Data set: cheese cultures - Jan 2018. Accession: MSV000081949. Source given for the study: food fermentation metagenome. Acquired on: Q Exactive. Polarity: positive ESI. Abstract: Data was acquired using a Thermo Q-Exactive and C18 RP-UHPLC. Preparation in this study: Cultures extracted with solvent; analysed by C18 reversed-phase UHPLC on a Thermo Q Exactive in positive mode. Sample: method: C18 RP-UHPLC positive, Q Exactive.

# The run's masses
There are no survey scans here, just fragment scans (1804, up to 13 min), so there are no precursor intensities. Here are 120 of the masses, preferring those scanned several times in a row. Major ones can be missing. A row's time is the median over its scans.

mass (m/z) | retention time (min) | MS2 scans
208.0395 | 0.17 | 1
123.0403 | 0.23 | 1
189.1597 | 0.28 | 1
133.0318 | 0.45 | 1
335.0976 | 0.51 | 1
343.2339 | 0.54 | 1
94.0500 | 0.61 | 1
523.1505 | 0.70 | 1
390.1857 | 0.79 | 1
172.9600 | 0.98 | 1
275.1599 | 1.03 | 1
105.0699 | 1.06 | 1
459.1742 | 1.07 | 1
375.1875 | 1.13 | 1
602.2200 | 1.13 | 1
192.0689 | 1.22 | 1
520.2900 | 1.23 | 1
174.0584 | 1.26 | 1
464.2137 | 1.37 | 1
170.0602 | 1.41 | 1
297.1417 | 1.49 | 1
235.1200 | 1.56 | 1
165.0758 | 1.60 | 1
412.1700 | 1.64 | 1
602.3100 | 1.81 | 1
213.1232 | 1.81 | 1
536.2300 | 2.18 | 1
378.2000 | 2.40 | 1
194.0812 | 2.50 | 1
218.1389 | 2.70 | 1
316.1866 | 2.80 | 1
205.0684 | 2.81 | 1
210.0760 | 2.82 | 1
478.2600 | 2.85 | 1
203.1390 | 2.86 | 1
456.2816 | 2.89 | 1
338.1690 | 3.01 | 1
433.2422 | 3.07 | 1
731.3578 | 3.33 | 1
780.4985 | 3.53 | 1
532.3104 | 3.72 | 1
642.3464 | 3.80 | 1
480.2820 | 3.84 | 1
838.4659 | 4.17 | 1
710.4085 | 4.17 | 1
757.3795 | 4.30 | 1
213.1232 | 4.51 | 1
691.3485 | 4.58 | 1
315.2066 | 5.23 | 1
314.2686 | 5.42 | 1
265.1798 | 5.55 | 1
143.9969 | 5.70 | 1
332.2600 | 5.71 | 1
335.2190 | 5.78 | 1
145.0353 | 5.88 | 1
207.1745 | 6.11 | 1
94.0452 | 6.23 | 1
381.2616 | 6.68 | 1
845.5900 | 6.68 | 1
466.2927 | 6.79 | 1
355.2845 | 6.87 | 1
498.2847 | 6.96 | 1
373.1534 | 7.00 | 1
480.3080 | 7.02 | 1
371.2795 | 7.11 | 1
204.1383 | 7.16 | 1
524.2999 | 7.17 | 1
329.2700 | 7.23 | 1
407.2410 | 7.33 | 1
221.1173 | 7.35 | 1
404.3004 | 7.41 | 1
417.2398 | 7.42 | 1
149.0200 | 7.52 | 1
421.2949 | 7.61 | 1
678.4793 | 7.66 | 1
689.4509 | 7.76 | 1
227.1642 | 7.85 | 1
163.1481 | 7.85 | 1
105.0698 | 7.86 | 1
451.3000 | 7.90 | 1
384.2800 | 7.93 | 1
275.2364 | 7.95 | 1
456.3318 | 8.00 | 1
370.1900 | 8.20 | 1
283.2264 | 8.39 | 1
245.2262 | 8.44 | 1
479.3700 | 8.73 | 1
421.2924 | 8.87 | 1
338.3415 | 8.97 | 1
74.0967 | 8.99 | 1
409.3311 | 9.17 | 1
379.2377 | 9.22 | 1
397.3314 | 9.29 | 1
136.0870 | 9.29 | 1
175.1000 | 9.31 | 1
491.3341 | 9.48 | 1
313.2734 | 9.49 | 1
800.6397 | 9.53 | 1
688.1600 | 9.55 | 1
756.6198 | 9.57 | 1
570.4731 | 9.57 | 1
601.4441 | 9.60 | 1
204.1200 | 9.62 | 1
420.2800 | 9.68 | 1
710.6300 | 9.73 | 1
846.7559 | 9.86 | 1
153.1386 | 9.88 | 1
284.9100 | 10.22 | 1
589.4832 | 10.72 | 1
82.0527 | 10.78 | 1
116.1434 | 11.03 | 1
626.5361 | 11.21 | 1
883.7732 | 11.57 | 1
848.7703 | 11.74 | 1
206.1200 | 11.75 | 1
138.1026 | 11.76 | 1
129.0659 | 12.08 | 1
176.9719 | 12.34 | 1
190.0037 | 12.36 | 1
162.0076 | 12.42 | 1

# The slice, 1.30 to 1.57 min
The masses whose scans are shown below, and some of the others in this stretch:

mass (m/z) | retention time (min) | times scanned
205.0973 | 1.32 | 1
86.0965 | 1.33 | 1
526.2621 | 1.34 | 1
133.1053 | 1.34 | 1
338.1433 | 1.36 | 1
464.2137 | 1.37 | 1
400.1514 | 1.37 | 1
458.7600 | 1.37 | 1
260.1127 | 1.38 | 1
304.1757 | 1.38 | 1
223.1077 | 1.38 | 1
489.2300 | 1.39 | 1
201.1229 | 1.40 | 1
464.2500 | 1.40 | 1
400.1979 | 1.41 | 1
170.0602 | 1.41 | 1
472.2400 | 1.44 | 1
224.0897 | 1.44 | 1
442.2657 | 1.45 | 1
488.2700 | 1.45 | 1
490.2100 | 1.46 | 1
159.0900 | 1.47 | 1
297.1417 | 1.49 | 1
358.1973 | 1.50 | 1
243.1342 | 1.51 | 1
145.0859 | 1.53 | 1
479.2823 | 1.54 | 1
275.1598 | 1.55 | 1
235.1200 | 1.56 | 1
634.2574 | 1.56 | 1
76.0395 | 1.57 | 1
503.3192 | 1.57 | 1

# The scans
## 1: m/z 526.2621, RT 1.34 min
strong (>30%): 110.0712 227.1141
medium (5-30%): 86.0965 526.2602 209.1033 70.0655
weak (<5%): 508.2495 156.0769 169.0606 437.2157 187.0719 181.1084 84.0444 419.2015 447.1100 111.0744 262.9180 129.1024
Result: Likely formula C22H35N7O8 ([M+H]+, ion C22H36N7O8+). Confidence 0.99. Class: Polypeptides.
Structure candidates for C22H35N7O8 [M+H]+, most likely first:
- 0.14 CCC(C)C(NC(=O)CNC(=O)C(N)CCC(=O)O)C(=O)NC(Cc1cnc[nH]1)C(=O)NC(C)C(=O)O (in silico)
- 0.08 CC(C)CC(NC(=O)CNC(=O)C(N)CCC(=O)O)C(=O)NC(Cc1cnc[nH]1)C(=O)NC(C)C(=O)O
- 0.78 something else
Peak formulas, by exact mass:
- 526.2602 precursor
- 508.2495 C22H34N7O7+ loss of H2O
- 227.1141 C9H15N4O3+
- 209.1033 C9H13N4O2+
- 110.0712 C5H8N3+
- 86.0965 C5H12N+
- 70.0655 C4H8N+

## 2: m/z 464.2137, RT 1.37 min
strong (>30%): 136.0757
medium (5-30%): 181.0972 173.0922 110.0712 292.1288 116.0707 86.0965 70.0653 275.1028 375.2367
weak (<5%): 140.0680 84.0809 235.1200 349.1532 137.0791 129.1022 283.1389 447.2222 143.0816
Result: Likely formula C21H29N5O7 ([M+H]+, ion C21H30N5O7+). Confidence 0.71.
Structure candidates for C21H29N5O7 [M+H]+, most likely first:
- 0.06 CC(C)CC(NC(=O)C1OC1C(=O)NCC(N)=O)C(=O)NC(Cc1ccc(O)cc1)C(N)=O
- 0.05 NC(=O)CCC(NC(=O)C(N)Cc1ccc(O)cc1)C(=O)NCC(=O)N1CCCC1C(=O)O (in silico)
- 0.03 NC(=O)CCC(N)C(=O)NC(Cc1ccc(O)cc1)C(=O)NCC(=O)N1CCCC1C(=O)O (in silico)
- 0.03 NC(=O)CCC(NC(=O)C(N)Cc1ccc(O)cc1)C(=O)N1CCCC1C(=O)NCC(=O)O (in silico)
- 0.83 something else
Peak formulas, by exact mass:
- 292.1288 C14H18N3O4+ loss of C7H12N2O3
- 275.1028 C14H15N2O4+ loss of C7H15N3O3
- 181.0972 C9H13N2O2+
- 173.0922 C7H13N2O3+
- 136.0757 C8H10NO+
- 116.0707 C5H10NO2+
- 110.0712 C5H8N3+
- 86.0965 C5H12N+
- 70.0653 C4H8N+

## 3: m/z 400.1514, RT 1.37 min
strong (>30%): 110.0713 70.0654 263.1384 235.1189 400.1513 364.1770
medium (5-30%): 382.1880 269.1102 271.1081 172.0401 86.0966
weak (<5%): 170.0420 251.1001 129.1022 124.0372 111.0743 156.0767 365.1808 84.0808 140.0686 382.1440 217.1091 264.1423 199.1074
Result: Tentative composition C15H27N3NaO6S+. Confidence 0.53.
Peak formulas, by exact mass:
- 400.1513 precursor
- 271.1081 C10H20N2NaO3S+ loss of C5H7NO3
- 269.1102 C10H18N2NaO5+ loss of C5H9NOS
- 263.1384 C14H19N2O3+
- 110.0713 C5H8N3+
- 86.0966 C5H12N+
- 70.0654 C4H8N+

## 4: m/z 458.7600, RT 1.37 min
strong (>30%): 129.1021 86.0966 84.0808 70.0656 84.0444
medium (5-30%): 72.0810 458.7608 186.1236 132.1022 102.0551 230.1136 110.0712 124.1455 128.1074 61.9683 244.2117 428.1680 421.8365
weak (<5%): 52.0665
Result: By mass alone: 132.1022 C6H14NO2+, 129.1021 C6H13N2O+, 128.1074 C7H14NO+, 110.0712 C5H8N3+, 102.0551 C4H8NO2+, 86.0966 C5H12N+, 84.0808 C5H10N+, 84.0444 C4H6NO+, 72.0810 C4H10N+, 70.0656 C4H8N+.

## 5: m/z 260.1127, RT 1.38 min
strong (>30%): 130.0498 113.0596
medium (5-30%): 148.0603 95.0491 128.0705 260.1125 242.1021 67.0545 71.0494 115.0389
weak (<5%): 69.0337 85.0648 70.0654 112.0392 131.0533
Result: Ion formula C11H18NO6+; adduct and structure open. Confidence 1.00.
Peak formulas, by exact mass:
- 260.1125 precursor
- 242.1021 C11H16NO5+ loss of H2O
- 148.0603 C5H10NO4+ loss of C6H8O2
- 130.0498 C5H8NO3+ loss of C6H10O3
- 128.0705 C6H10NO2+ loss of C5H8O4
- 115.0389 C5H7O3+ loss of C6H11NO3
- 113.0596 C6H9O2+ loss of C5H9NO4
- 95.0491 C6H7O+ loss of C5H11NO5
- 71.0494 C4H7O+ loss of C7H11NO5
- 67.0545 C5H7+ loss of C6H11NO6

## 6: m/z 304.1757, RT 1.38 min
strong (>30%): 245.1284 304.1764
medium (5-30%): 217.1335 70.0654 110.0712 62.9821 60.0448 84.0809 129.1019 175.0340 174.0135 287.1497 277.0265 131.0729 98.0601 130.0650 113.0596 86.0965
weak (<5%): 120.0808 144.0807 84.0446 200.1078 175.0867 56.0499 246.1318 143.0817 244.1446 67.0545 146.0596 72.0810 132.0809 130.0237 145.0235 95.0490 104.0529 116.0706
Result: Likely formula C15H21N5O2 ([M+H]+, ion C15H22N5O2+). Confidence 0.87.
Structure candidates for C15H21N5O2 [M+H]+, most likely first:
- 0.53 N=C(N)NCCCC1NC(=O)C(Cc2ccccc2)NC1=O
- 0.03 CC1(CCNC(=N)N)NC(=O)C(Cc2ccccc2)NC1=O (in silico)
- 0.44 something else
Peak formulas, by exact mass:
- 304.1764 precursor
- 287.1497 C15H19N4O2+ loss of NH3
- 245.1284 C14H17N2O2+ loss of CH5N3
- 217.1335 C13H17N2O+ loss of C2H5N3O
- 144.0807 C10H10N+ loss of C5H12N4O2
- 130.0650 C9H8N+ loss of C6H14N4O2
- 129.1019 C6H13N2O+ loss of C9H9N3O
- 120.0808 C8H10N+ loss of C7H12N4O2
- 113.0596 C6H9O2+ loss of C9H13N5
- 110.0712 C5H8N3+ loss of C10H14N2O2
- 98.0601 C5H8NO+
- 86.0965 C5H12N+
- 84.0809 C5H10N+
- 84.0446 C4H6NO+
- 70.0654 C4H8N+
- 60.0448 C2H6NO+

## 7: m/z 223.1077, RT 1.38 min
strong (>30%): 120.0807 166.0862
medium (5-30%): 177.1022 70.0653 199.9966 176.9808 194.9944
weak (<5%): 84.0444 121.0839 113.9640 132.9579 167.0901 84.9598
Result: Glycyl-L-phenylalanine, C11H14N2O3, [M+H]+, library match (level 2). SMILES NCC(=O)NC(Cc1ccccc1)C(=O)O. (Organic acids and derivatives > Carboxylic acids and derivatives).
Peak formulas, by exact mass:
- 177.1022 C10H13N2O+ loss of CH2O2
- 166.0862 C9H12NO2+ loss of C2H3NO
- 120.0807 C8H10N+ phenylalanine immonium

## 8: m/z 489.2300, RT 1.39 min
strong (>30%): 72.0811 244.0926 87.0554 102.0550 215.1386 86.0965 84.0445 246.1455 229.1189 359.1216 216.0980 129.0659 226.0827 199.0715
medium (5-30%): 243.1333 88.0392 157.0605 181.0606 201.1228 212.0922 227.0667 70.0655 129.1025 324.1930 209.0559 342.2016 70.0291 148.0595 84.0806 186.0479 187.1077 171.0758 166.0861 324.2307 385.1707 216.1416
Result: [M+H]+ of C19H32N6O9; a weak lead is CCC(C)C(NC(=O)C(CC(N)=O)NC(=O)C(CCC(=O)O)NC(=O)C(N)CC(N)=O)C(=O)O or something close to it. Confidence 0.51. Class: Polypeptides.
Structure candidates for C19H32N6O9 [M+H]+, most likely first:
- 0.19 CCC(C)C(NC(=O)C(CC(N)=O)NC(=O)C(CCC(=O)O)NC(=O)C(N)CC(N)=O)C(=O)O
- 0.05 CC(C)CC(NC(=O)C(CC(N)=O)NC(=O)C(CCC(=O)O)NC(=O)C(N)CC(N)=O)C(=O)O (in silico)
- 0.76 something else
Peak formulas, by exact mass:
- 385.1707 C16H25N4O7+ loss of C3H8N2O2
- 342.2016 C16H28N3O5+ loss of C3H5N3O4
- 246.1455 C10H20N3O4+
- 244.0926 C9H14N3O5+
- 243.1333 C11H19N2O4+
- 226.0827 C9H12N3O4+
- 216.0980 C8H14N3O4+
- 215.1386 C10H19N2O3+
- 209.0559 C9H9N2O4+
- 201.1228 C9H17N2O3+
- 199.0715 C8H11N2O4+
- 187.1077 C8H15N2O3+
- 181.0606 C8H9N2O3+
- 171.0758 C7H11N2O3+
- 166.0861 C9H12NO2+
- 157.0605 C6H9N2O3+
- 129.1025 C6H13N2O+
- 129.0659 C5H9N2O2+
- 102.0550 C4H8NO2+
- 88.0392 C3H6NO2+
- 87.0554 C3H7N2O+
- 86.0965 C5H12N+
- 84.0806 C5H10N+
- 84.0445 C4H6NO+
- 72.0811 C4H10N+
- 70.0655 C4H8N+
- 70.0291 C3H4NO+

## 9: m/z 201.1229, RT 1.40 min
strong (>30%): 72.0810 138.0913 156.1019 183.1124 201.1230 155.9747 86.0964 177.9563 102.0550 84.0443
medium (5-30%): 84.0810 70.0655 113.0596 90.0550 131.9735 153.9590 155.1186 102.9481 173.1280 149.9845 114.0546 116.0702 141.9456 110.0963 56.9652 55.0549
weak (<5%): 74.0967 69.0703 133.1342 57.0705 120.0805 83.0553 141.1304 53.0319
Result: Tentative composition C9H17N2O3+. A better scan would help confirm this. Confidence 0.84.
Peak formulas, by exact mass:
- 201.1230 precursor
- 183.1124 C9H15N2O2+ loss of H2O
- 173.1280 C8H17N2O2+ loss of CO
- 156.1019 C8H14NO2+ loss of CH3NO
- 155.1186 C8H15N2O+ loss of CH2O2
- 138.0913 C8H12NO+ loss of CH5NO2
- 120.0805 C8H10N+
- 116.0702 C5H10NO2+ loss of C4H7NO
- 114.0546 C5H8NO2+ loss of C4H9NO
- 113.0596 C6H9O2+ loss of C3H8N2O
- 110.0963 C7H12N+ loss of C2H5NO3
- 102.0550 C4H8NO2+ loss of C5H9NO
- 90.0550 C3H8NO2+ loss of C6H9NO
- 86.0964 C5H12N+ loss of C4H5NO3
- 84.0810 C5H10N+ loss of C4H7NO3
- 84.0443 C4H6NO+ loss of C5H11NO2
- 74.0967 C4H12N+ loss of C5H5NO3
- 72.0810 C4H10N+ loss of C5H7NO3
- 70.0655 C4H8N+ loss of C5H9NO3
- 69.0703 C5H9+ loss of C4H8N2O3
- 57.0705 C4H9+ loss of C5H8N2O3
- 55.0549 C4H7+ loss of C5H10N2O3

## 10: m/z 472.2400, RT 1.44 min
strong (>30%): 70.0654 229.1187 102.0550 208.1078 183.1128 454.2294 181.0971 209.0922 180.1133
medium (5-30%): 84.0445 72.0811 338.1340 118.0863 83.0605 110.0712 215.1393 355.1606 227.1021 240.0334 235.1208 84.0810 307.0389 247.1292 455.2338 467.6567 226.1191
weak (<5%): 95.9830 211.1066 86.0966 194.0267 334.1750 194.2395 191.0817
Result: Likely formula C20H33N5O8 ([M+H]+, ion C20H34N5O8+). Confidence 0.98.
Structure candidates for C20H33N5O8 [M+H]+, most likely first:
- 0.12 CC(C)C(NC(=O)C(CCC(=O)O)NC(=O)C1CCCN1C(=O)C(N)CCC(N)=O)C(=O)O (in silico)
- 0.88 something else
Peak formulas, by exact mass:
- 454.2294 C20H32N5O7+ loss of H2O
- 355.1606 C15H23N4O6+ loss of C5H11NO2
- 338.1340 C15H20N3O6+ loss of C5H14N2O2
- 334.1750 C17H24N3O4+ loss of C3H10N2O4
- 247.1292 C10H19N2O5+
- 229.1187 C10H17N2O4+
- 227.1021 C10H15N2O4+
- 226.1191 C10H16N3O3+
- 215.1393 C10H19N2O3+
- 209.0922 C10H13N2O3+
- 208.1078 C10H14N3O2+
- 183.1128 C9H15N2O2+
- 181.0971 C9H13N2O2+
- 180.1133 C9H14N3O+
- 118.0863 C5H12NO2+
- 110.0712 C5H8N3+
- 102.0550 C4H8NO2+
- 86.0966 C5H12N+
- 84.0810 C5H10N+
- 84.0445 C4H6NO+
- 83.0605 C4H7N2+
- 72.0811 C4H10N+
- 70.0654 C4H8N+

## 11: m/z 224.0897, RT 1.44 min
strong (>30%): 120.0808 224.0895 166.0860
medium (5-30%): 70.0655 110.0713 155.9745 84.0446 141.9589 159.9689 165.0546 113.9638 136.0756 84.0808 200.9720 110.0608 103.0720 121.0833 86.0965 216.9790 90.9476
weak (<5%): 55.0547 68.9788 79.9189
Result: By mass alone: 136.0756 C8H10NO+, 86.0965 C5H12N+, 84.0808 C5H10N+, 84.0446 C4H6NO+, 70.0655 C4H8N+.

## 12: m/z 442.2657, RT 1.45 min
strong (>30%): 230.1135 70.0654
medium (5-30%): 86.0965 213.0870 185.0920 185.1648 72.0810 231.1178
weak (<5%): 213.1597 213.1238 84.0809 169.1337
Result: Likely formula C20H35N5O6 ([M+H]+, ion C20H36N5O6+). Confidence 0.99.
Structure candidates for C20H35N5O6 [M+H]+, most likely first:
- 0.07 CC(C)CC(N)C(=O)NC(C(=O)N1CCCC1C(=O)NC(CC(N)=O)C(=O)O)C(C)C (in silico)
- 0.04 CCC(C)C(N)C(=O)NC(C(=O)N1CCCC1C(=O)NC(CC(N)=O)C(=O)O)C(C)C (in silico)
- 0.89 something else
Peak formulas, by exact mass:
- 230.1135 C9H16N3O4+
- 213.1597 C11H21N2O2+
- 213.0870 C9H13N2O4+
- 185.1648 C10H21N2O+
- 185.0920 C8H13N2O3+
- 86.0965 C5H12N+
- 72.0810 C4H10N+
- 70.0654 C4H8N+

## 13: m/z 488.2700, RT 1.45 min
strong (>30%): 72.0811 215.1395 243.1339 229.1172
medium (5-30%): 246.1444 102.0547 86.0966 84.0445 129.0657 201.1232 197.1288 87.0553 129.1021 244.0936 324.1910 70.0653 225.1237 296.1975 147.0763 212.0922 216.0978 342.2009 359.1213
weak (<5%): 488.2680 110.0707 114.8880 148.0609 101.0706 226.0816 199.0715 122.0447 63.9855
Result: By mass alone: 147.0763 C5H11N2O3+, 129.1021 C6H13N2O+, 129.0657 C5H9N2O2+, 102.0547 C4H8NO2+, 87.0553 C3H7N2O+, 86.0966 C5H12N+, 84.0445 C4H6NO+, 72.0811 C4H10N+, 70.0653 C4H8N+.

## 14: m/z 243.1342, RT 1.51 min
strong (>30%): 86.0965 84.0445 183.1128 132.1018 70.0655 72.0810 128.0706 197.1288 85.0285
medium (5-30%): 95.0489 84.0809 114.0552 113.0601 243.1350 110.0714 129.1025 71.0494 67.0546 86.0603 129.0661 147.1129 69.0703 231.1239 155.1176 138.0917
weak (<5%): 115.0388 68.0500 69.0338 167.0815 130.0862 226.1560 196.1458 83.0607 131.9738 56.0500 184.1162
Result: Ion formula C11H19N2O4+; adduct and structure open. Confidence 1.00. Class: Carboxylic acids and derivatives.
Peak formulas, by exact mass:
- 243.1350 precursor
- 197.1288 C10H17N2O2+ loss of CH2O2
- 183.1128 C9H15N2O2+ loss of C2H4O2
- 155.1176 C8H15N2O+ loss of C3H4O3
- 147.1129 C6H15N2O2+ loss of C5H4O2
- 138.0917 C8H12NO+ loss of C3H7NO3
- 132.1018 C6H14NO2+ loss of C5H5NO2
- 129.1025 C6H13N2O+ loss of C5H6O3
- 129.0661 C5H9N2O2+ loss of C6H10O2
- 128.0706 C6H10NO2+ loss of C5H9NO2
- 115.0388 C5H7O3+ loss of C6H12N2O
- 114.0552 C5H8NO2+ loss of C6H11NO2
- 113.0601 C6H9O2+ loss of C5H10N2O2
- 95.0489 C6H7O+ loss of C5H12N2O3
- 86.0965 C5H12N+ loss of C6H7NO4
- 86.0603 C4H8NO+ loss of C7H11NO3
- 85.0285 C4H5O2+ loss of C7H14N2O2
- 84.0809 C5H10N+ loss of C6H9NO4
- 84.0445 C4H6NO+ loss of C7H13NO3
- 72.0810 C4H10N+ loss of C7H9NO4
- 71.0494 C4H7O+ loss of C7H12N2O3
- 70.0655 C4H8N+ loss of C7H11NO4
- 69.0703 C5H9+ loss of C6H10N2O4
- 69.0338 C4H5O+ loss of C7H14N2O3
- 68.0500 C4H6N+ loss of C7H13NO4
- 67.0546 C5H7+ loss of C6H12N2O4

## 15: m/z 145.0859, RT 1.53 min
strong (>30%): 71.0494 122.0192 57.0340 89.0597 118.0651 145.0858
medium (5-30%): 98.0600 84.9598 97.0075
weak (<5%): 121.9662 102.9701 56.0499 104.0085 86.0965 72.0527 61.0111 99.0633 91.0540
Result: Ion formula C7H13O3+; adduct and structure open. Confidence 0.94.
Structure candidates for C7H14O4 [M+H-H2O]+, most likely first:
- 0.46 1-butyrylglycerol, CCCC(=O)OCC(O)CO
- 0.04 3,3-dihydroxypropyl butanoate, CCCC(=O)OCCC(O)O
- 0.03 2,3-dihydroxypropyl 2-methylpropanoate, CC(C)C(=O)OCC(O)CO
- 0.47 something else
Peak formulas, by exact mass:
- 145.0858 precursor
- 89.0597 C4H9O2+ loss of C3H4O
- 71.0494 C4H7O+ loss of C3H6O2
- 57.0340 C3H5O+ loss of C4H8O2

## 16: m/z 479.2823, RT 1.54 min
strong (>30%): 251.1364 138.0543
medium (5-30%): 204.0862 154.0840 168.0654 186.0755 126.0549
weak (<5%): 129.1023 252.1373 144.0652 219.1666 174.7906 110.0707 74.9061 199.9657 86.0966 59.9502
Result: Ion formula C22H40N4NaO6+; adduct and structure open. Confidence 0.97. Class: Carboxylic acids and derivatives.
Peak formulas, by exact mass:
- 251.1364 C11H20N2NaO3+
- 204.0862 C8H14NO5+
- 186.0755 C8H12NO4+
- 168.0654 C8H10NO3+
- 154.0840 C6H13NNaO2+
- 144.0652 C6H10NO3+
- 138.0543 C7H8NO2+
- 129.1023 C6H13N2O+
- 126.0549 C6H8NO2+
- 110.0707 C5H8N3+

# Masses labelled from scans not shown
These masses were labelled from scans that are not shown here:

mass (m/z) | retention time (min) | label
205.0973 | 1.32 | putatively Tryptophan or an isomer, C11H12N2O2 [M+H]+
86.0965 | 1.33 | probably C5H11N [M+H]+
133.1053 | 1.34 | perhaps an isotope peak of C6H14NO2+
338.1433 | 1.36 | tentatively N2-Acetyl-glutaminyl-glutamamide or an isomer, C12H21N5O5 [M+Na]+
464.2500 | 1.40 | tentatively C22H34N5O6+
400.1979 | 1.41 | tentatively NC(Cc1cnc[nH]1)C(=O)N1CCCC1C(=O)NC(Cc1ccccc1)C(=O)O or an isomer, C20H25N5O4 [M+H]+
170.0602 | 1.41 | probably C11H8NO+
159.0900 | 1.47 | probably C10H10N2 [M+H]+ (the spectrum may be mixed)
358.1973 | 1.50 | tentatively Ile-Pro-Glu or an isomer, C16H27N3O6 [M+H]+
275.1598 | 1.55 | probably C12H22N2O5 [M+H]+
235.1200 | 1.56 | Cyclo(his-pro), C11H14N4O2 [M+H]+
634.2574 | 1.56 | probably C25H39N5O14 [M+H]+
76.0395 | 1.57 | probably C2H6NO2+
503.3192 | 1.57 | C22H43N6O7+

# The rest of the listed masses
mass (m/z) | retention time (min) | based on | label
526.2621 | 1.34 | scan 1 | probably C22H35N7O8 [M+H]+
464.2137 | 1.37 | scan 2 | probably C21H29N5O7 [M+H]+
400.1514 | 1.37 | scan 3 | tentatively C15H27N3NaO6S+
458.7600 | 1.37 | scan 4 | no label
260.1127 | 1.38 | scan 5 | C11H18NO6+
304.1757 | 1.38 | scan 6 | probably C15H21N5O2 [M+H]+
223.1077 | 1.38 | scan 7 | putatively Glycyl-L-phenylalanine, C11H14N2O3 [M+H]+
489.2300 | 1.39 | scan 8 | tentatively CCC(C)C(NC(=O)C(CC(N)=O)NC(=O)C(CCC(=O)O)NC(=O)C(N)CC(N)=O)C(=O)O or an isomer, C19H32N6O9 [M+H]+
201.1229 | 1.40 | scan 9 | tentatively C9H17N2O3+
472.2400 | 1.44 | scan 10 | probably C20H33N5O8 [M+H]+
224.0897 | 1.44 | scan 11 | no label
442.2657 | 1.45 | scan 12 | probably C20H35N5O6 [M+H]+
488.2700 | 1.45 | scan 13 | no label
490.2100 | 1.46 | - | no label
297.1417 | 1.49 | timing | probably [M+Na]+ of the molecule that gives 275.1598 (C12H22N2O5)
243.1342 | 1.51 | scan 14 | C11H19N2O4+
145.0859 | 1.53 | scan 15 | C7H13O3+
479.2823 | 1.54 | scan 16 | C22H40N4NaO6+

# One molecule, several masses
- At 1.55 min, 2 masses probably come from one molecule, C12H22N2O5: 275.1598 [M+H]+ and 297.1417 [M+Na]+.